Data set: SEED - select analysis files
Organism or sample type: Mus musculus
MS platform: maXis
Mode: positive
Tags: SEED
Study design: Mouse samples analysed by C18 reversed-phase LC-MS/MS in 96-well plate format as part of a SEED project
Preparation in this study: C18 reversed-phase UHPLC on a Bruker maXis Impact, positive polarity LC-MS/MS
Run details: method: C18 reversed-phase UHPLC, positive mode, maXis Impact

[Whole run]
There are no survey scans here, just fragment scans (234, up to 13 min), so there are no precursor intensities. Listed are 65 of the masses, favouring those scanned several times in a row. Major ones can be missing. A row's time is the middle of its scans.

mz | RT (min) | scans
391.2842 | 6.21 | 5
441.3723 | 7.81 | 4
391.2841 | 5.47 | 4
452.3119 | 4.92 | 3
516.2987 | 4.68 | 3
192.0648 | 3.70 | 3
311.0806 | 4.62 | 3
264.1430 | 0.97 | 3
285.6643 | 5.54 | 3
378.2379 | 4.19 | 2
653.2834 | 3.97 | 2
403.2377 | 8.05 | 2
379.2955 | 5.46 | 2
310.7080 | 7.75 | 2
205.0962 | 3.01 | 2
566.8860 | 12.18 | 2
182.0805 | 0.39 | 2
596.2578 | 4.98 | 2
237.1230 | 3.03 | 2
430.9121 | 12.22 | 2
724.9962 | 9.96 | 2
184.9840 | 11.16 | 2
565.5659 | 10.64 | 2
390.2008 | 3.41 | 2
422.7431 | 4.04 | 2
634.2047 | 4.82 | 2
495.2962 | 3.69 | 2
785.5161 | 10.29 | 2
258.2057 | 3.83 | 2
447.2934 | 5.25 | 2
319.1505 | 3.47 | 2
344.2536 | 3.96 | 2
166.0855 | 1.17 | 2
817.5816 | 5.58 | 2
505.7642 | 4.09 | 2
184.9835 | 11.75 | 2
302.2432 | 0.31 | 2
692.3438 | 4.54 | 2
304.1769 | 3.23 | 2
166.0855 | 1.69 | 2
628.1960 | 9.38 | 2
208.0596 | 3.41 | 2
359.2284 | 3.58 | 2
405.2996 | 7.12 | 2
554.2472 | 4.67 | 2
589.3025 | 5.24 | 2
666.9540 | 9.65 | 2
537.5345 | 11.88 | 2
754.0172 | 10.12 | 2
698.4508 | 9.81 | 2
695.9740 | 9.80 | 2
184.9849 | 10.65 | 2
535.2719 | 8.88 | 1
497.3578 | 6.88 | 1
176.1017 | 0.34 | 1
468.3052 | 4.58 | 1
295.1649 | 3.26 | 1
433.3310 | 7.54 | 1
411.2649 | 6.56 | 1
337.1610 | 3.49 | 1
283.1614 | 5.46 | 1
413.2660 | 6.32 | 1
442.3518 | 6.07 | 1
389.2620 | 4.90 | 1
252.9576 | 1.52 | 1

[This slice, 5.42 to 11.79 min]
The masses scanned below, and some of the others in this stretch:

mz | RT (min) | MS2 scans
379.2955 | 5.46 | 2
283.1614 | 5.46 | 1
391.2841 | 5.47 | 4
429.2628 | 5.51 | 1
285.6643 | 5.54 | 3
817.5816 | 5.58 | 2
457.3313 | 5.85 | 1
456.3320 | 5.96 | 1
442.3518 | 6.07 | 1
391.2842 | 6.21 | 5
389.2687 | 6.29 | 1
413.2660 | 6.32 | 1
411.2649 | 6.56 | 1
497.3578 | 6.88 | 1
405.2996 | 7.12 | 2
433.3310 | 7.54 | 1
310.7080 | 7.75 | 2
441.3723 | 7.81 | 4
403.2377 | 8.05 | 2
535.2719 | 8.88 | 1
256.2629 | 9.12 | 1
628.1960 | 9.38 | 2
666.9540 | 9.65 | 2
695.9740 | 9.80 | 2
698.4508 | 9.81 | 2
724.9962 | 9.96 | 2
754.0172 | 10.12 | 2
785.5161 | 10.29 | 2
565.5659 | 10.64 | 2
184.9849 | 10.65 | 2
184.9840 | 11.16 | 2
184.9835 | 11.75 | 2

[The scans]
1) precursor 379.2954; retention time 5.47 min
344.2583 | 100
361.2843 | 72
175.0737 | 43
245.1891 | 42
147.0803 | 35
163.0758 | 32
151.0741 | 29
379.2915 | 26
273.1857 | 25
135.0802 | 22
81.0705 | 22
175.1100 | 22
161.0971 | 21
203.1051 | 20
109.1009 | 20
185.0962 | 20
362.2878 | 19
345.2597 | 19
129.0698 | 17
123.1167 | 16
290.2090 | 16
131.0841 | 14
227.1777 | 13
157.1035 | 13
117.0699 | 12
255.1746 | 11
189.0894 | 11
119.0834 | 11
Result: Best ion formula, uncertain: C22H39N2O3+. Confidence 0.54.
Fragment ions: 379.2915 precursor; 361.2843 C22H37N2O2+ loss of H2O; 344.2583 C22H34NO2+ loss of H2O + NH3; 290.2090 C18H28NO2+ loss of C4H11NO; 245.1891 C17H25O+; 203.1051 C13H15O2+; 189.0894 C12H13O2+; 185.0962 C13H13O+; 175.1100 C12H15O+; 175.0737 C11H11O2+; 151.0741 C9H11O2+; 147.0803 C10H11O+; 135.0802 C9H11O+; 131.0841 C10H11+; 129.0698 C10H9+; 123.1167 C9H15+; 117.0699 C9H9+; 109.1009 C8H13+; 81.0705 C6H9+

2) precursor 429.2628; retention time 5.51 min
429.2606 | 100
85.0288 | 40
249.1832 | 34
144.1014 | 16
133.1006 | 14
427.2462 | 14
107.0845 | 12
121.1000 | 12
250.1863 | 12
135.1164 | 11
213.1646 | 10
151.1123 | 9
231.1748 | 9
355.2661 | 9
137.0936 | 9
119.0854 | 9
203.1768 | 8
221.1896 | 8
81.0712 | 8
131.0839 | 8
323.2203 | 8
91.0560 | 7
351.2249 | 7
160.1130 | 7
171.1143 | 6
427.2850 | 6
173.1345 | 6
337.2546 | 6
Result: Best ion formula, uncertain: C24H38NaO5+. This scan alone may not settle the call. Confidence 0.72.
Fragment ions: 429.2606 precursor; 323.2203 C19H31O4+; 249.1832 C16H25O2+; 231.1748 C16H23O+; 221.1896 C15H25O+; 137.0936 C7H14NaO+; 135.1164 C10H15+; 133.1006 C10H13+; 121.1000 C9H13+; 119.0854 C9H11+; 107.0845 C8H11+; 85.0288 C4H5O2+

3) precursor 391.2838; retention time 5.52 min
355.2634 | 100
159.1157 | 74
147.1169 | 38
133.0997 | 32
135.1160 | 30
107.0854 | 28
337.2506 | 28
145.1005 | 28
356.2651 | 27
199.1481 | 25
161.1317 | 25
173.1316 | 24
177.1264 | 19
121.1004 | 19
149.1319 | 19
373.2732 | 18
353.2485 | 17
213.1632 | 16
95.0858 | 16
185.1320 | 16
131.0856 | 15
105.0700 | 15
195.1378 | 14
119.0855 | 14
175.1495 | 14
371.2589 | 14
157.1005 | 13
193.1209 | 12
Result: Composition C24H39O4+; not identified further. Confidence 1.00. Likely class: Steroids and steroid derivatives.
Fragment ions: 373.2732 C24H37O3+ loss of H2O; 355.2634 C24H35O2+ loss of 2 H2O; 337.2506 C24H33O+ loss of 3 H2O; 213.1632 C16H21+; 199.1481 C15H19+; 195.1378 C12H19O2+; 193.1209 C12H17O2+; 185.1320 C14H17+; 177.1264 C12H17O+; 173.1316 C13H17+; 161.1317 C12H17+; 159.1157 C12H15+; 157.1005 C12H13+; 149.1319 C11H17+; 147.1169 C11H15+; 145.1005 C11H13+; 135.1160 C10H15+; 133.0997 C10H13+; 131.0856 C10H11+; 121.1004 C9H13+; 119.0855 C9H11+; 107.0854 C8H11+; 105.0700 C8H9+; 95.0858 C7H11+

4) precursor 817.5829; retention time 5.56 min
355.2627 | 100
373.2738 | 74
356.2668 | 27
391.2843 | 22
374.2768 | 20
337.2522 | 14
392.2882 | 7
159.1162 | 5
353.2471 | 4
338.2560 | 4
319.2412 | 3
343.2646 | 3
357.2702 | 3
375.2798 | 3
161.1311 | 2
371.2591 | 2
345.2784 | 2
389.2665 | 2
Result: Composition C48H81O10+; not identified further. Confidence 1.00. Likely class: Steroids and steroid derivatives.
Fragment ions: 391.2843 C24H39O4+; 373.2738 C24H37O3+; 355.2627 C24H35O2+; 337.2522 C24H33O+; 159.1162 C12H15+

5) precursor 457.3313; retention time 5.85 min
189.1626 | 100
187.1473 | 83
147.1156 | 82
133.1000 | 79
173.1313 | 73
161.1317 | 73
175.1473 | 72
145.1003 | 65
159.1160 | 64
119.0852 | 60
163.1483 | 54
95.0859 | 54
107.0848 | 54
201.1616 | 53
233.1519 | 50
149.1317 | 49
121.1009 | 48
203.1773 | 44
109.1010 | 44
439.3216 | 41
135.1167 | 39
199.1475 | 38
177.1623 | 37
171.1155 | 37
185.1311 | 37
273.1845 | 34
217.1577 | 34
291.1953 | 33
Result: Likely formula C29H44O4 ([M+H]+, ion C29H45O4+). Confidence 0.86.
Possible structures for C29H44O4 [M+H]+ (probability): 30-Norhederagenin, C=C1CCC2(C(=O)O)CCC3(C)C(=CCC4C5(C)CCC(O)C(C)(CO)C5CCC43C)C2C1: 17%; other: 83%
Fragment ions: 291.1953 C18H27O3+; 273.1845 C18H25O2+; 233.1519 C15H21O2+; 217.1577 C15H21O+; 199.1475 C15H19+; 189.1626 C14H21+; 187.1473 C14H19+; 185.1311 C14H17+; 177.1623 C13H21+; 175.1473 C13H19+; 173.1313 C13H17+; 171.1155 C13H15+; 163.1483 C12H19+; 161.1317 C12H17+; 159.1160 C12H15+; 149.1317 C11H17+; 147.1156 C11H15+; 145.1003 C11H13+; 135.1167 C10H15+; 133.1000 C10H13+; 121.1009 C9H13+; 119.0852 C9H11+; 109.1010 C8H13+; 107.0848 C8H11+; 95.0859 C7H11+

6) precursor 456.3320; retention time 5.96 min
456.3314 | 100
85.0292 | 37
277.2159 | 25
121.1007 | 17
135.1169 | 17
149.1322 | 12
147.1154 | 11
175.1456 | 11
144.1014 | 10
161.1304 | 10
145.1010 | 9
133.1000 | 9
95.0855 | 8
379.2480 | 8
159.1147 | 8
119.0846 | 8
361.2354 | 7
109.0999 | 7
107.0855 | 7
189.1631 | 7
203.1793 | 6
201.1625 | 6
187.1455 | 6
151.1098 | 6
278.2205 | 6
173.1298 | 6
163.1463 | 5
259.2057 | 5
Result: acylcarnitine; CAR 18:2;O2; C25H45NO6; [M+H]+.
Fragment ions: 456.3314 precursor; 379.2480 C22H35O5+; 361.2354 C22H33O4+; 277.2159 C18H29O2+; 203.1793 C15H23+; 201.1625 C15H21+; 189.1631 C14H21+; 149.1322 C11H17+; 147.1154 C11H15+; 145.1010 C11H13+; 144.1014 C7H14NO2+; 135.1169 C10H15+; 133.1000 C10H13+; 121.1007 C9H13+; 119.0846 C9H11+; 109.0999 C8H13+; 107.0855 C8H11+; 95.0855 C7H11+

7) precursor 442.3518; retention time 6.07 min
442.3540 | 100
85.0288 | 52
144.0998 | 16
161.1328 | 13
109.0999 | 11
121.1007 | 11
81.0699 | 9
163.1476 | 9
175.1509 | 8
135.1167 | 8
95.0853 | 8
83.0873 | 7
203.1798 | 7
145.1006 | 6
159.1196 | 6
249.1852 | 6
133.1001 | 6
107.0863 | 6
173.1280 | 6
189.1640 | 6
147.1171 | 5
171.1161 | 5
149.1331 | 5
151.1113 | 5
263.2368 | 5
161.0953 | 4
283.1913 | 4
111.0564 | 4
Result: Fragments are those of a acylcarnitine. Mass fits CAR 18:1;O, C25H47NO5, as [M+H]+.
Fragment ions: 442.3540 precursor; 263.2368 C18H31O+; 203.1798 C15H23+; 189.1640 C14H21+; 171.1161 C13H15+; 163.1476 C12H19+; 161.0953 C11H13O+; 151.1113 C10H15O+; 147.1171 C11H15+; 135.1167 C10H15+; 133.1001 C10H13+; 121.1007 C9H13+; 109.0999 C8H13+; 95.0853 C7H11+; 85.0288 C4H5O2+; 81.0699 C6H9+

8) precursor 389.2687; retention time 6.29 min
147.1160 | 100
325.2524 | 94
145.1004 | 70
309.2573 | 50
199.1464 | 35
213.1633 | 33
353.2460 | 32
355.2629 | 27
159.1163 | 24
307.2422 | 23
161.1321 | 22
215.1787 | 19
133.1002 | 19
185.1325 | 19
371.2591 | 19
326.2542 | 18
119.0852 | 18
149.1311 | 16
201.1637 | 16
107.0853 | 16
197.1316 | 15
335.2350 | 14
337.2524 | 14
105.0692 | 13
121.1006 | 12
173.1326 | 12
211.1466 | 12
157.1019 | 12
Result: Composition C24H37O4+; not identified further. Confidence 1.00. Likely class: Steroids and steroid derivatives.
Fragment ions: 353.2460 C24H33O2+ loss of 2 H2O; 335.2350 C24H31O+ loss of 3 H2O; 325.2524 C23H33O+ loss of CH2O2 + H2O; 309.2573 C23H33+ loss of CH4O4; 307.2422 C23H31+; 215.1787 C16H23+; 213.1633 C16H21+; 211.1466 C16H19+; 201.1637 C15H21+; 199.1464 C15H19+; 197.1316 C15H17+; 185.1325 C14H17+; 173.1326 C13H17+; 161.1321 C12H17+; 159.1163 C12H15+; 149.1311 C11H17+; 147.1160 C11H15+; 145.1004 C11H13+; 133.1002 C10H13+; 121.1006 C9H13+; 119.0852 C9H11+; 107.0853 C8H11+; 105.0692 C8H9+

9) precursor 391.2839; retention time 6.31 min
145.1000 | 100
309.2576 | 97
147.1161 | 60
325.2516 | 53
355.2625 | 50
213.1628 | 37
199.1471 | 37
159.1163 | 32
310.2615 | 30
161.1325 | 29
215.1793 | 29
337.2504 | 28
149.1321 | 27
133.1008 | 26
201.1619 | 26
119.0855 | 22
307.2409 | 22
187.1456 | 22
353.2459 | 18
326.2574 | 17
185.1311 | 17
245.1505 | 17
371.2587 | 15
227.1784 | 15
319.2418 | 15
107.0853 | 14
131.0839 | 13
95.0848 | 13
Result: 12-Ketolithocholic acid, C24H38O4, [M+H]+, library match (level 2). SMILES CC(CCC(=O)O)C1CCC2C3CCC4CC(O)CCC4(C)C3CC(=O)C12C. (Steroids and steroid derivatives).
Fragment ions: 355.2625 C24H35O2+ loss of 2 H2O; 337.2504 C24H33O+ loss of 3 H2O; 319.2418 C24H31+; 309.2576 C23H33+; 227.1784 C17H23+; 215.1793 C16H23+; 213.1628 C16H21+; 201.1619 C15H21+; 199.1471 C15H19+; 185.1311 C14H17+; 161.1325 C12H17+; 159.1163 C12H15+; 149.1321 C11H17+; 147.1161 C11H15+; 145.1000 C11H13+; 133.1008 C10H13+; 119.0855 C9H11+; 107.0853 C8H11+; 95.0848 C7H11+

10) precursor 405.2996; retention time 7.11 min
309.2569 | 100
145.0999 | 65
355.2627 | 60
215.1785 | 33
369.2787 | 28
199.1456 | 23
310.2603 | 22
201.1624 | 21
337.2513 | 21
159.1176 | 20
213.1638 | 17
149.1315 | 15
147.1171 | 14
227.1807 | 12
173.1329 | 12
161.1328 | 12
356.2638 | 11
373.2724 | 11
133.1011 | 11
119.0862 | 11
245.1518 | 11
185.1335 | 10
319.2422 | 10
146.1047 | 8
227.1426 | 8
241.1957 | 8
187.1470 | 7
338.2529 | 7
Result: Neutral formula C25H40O4 ([M+H]+); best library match methyl (3alpha)-3-hydroxy-12-oxocholan-24-oate, SMILES COC(=O)CCC(C)C1CCC2C3CCC4CC(O)CCC4(C)C3CC(=O)C12C. Compound class: Lipids and lipid-like molecules > Steroids and steroid derivatives.
Fragment ions: 373.2724 C24H37O3+ loss of CH4O; 369.2787 C25H37O2+ loss of 2 H2O; 355.2627 C24H35O2+; 337.2513 C24H33O+; 319.2422 C24H31+; 309.2569 C23H33+; 245.1518 C16H21O2+; 215.1785 C16H23+; 213.1638 C16H21+; 201.1624 C15H21+; 187.1470 C14H19+; 161.1328 C12H17+; 149.1315 C11H17+; 147.1171 C11H15+; 145.0999 C11H13+; 133.1011 C10H13+

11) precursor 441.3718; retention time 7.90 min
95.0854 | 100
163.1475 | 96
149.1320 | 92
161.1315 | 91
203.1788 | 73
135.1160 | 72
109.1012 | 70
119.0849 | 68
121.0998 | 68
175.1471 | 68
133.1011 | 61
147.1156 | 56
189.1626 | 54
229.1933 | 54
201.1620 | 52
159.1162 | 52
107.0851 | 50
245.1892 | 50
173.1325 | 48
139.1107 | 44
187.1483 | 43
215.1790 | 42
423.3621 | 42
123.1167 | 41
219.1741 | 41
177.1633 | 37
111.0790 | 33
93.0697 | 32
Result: C30H48O2, seen as [M+H]+. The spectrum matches Soyaspongenol C, CC1(C)C=CC2(C)CCC3(C)C(=CCC4C5(C)CCC(O)C(C)(CO)C5CCC43C)C2C1 (MSI level 2). Compound class: Lipids and lipid-like molecules / Prenol lipids.
Fragment ions: 423.3621 C30H47O+ loss of H2O; 229.1933 C17H25+; 219.1741 C15H23O+; 215.1790 C16H23+; 203.1788 C15H23+; 201.1620 C15H21+; 189.1626 C14H21+; 187.1483 C14H19+; 177.1633 C13H21+; 175.1471 C13H19+; 173.1325 C13H17+; 163.1475 C12H19+; 161.1315 C12H17+; 159.1162 C12H15+; 149.1320 C11H17+; 147.1156 C11H15+; 135.1160 C10H15+; 133.1011 C10H13+; 123.1167 C9H15+; 121.0998 C9H13+; 119.0849 C9H11+; 111.0790 C7H11O+; 109.1012 C8H13+; 107.0851 C8H11+; 95.0854 C7H11+; 93.0697 C7H9+

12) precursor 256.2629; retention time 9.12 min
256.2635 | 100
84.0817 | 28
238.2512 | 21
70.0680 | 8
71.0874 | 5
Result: Best ion formula, uncertain: C16H34NO+. This scan alone may not settle the call.

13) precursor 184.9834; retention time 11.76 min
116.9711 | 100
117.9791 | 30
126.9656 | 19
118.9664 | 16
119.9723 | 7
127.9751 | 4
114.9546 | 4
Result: Reads as inorganic or metal-containing ion. Confidence 0.80.

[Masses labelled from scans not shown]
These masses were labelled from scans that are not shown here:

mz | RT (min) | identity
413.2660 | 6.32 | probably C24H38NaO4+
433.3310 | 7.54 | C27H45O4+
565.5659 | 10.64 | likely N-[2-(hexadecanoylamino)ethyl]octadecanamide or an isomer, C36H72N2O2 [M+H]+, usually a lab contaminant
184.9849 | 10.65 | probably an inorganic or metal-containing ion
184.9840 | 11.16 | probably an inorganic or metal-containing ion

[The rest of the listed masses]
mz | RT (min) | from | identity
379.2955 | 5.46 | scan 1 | tentatively C22H39N2O3+
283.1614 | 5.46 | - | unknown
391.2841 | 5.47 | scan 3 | C24H39O4+
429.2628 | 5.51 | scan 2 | tentatively C24H38NaO5+
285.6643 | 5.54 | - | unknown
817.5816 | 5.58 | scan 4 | C48H81O10+
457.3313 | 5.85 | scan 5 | probably C29H44O4 [M+H]+
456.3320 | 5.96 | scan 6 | CAR 18:2;O2, C25H45NO6 [M+H]+
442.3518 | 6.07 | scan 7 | CAR 18:1;O, C25H47NO5 [M+H]+
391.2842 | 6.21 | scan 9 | putatively 12-Ketolithocholic acid, C24H38O4 [M+H]+
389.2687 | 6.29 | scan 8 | C24H37O4+
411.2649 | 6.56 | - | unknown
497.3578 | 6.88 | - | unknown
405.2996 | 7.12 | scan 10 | putatively methyl (3alpha)-3-hydroxy-12-oxocholan-24-oate, C25H40O4 [M+H]+
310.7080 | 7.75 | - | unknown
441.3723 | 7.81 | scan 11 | putatively Soyaspongenol C, C30H48O2 [M+H]+
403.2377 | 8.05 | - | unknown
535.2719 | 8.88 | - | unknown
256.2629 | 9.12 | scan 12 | tentatively C16H34NO+
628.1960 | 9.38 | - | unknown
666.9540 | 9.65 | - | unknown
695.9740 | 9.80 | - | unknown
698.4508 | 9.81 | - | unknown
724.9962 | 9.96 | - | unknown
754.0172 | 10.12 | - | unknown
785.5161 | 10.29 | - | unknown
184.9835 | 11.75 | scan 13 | probably an inorganic or metal-containing ion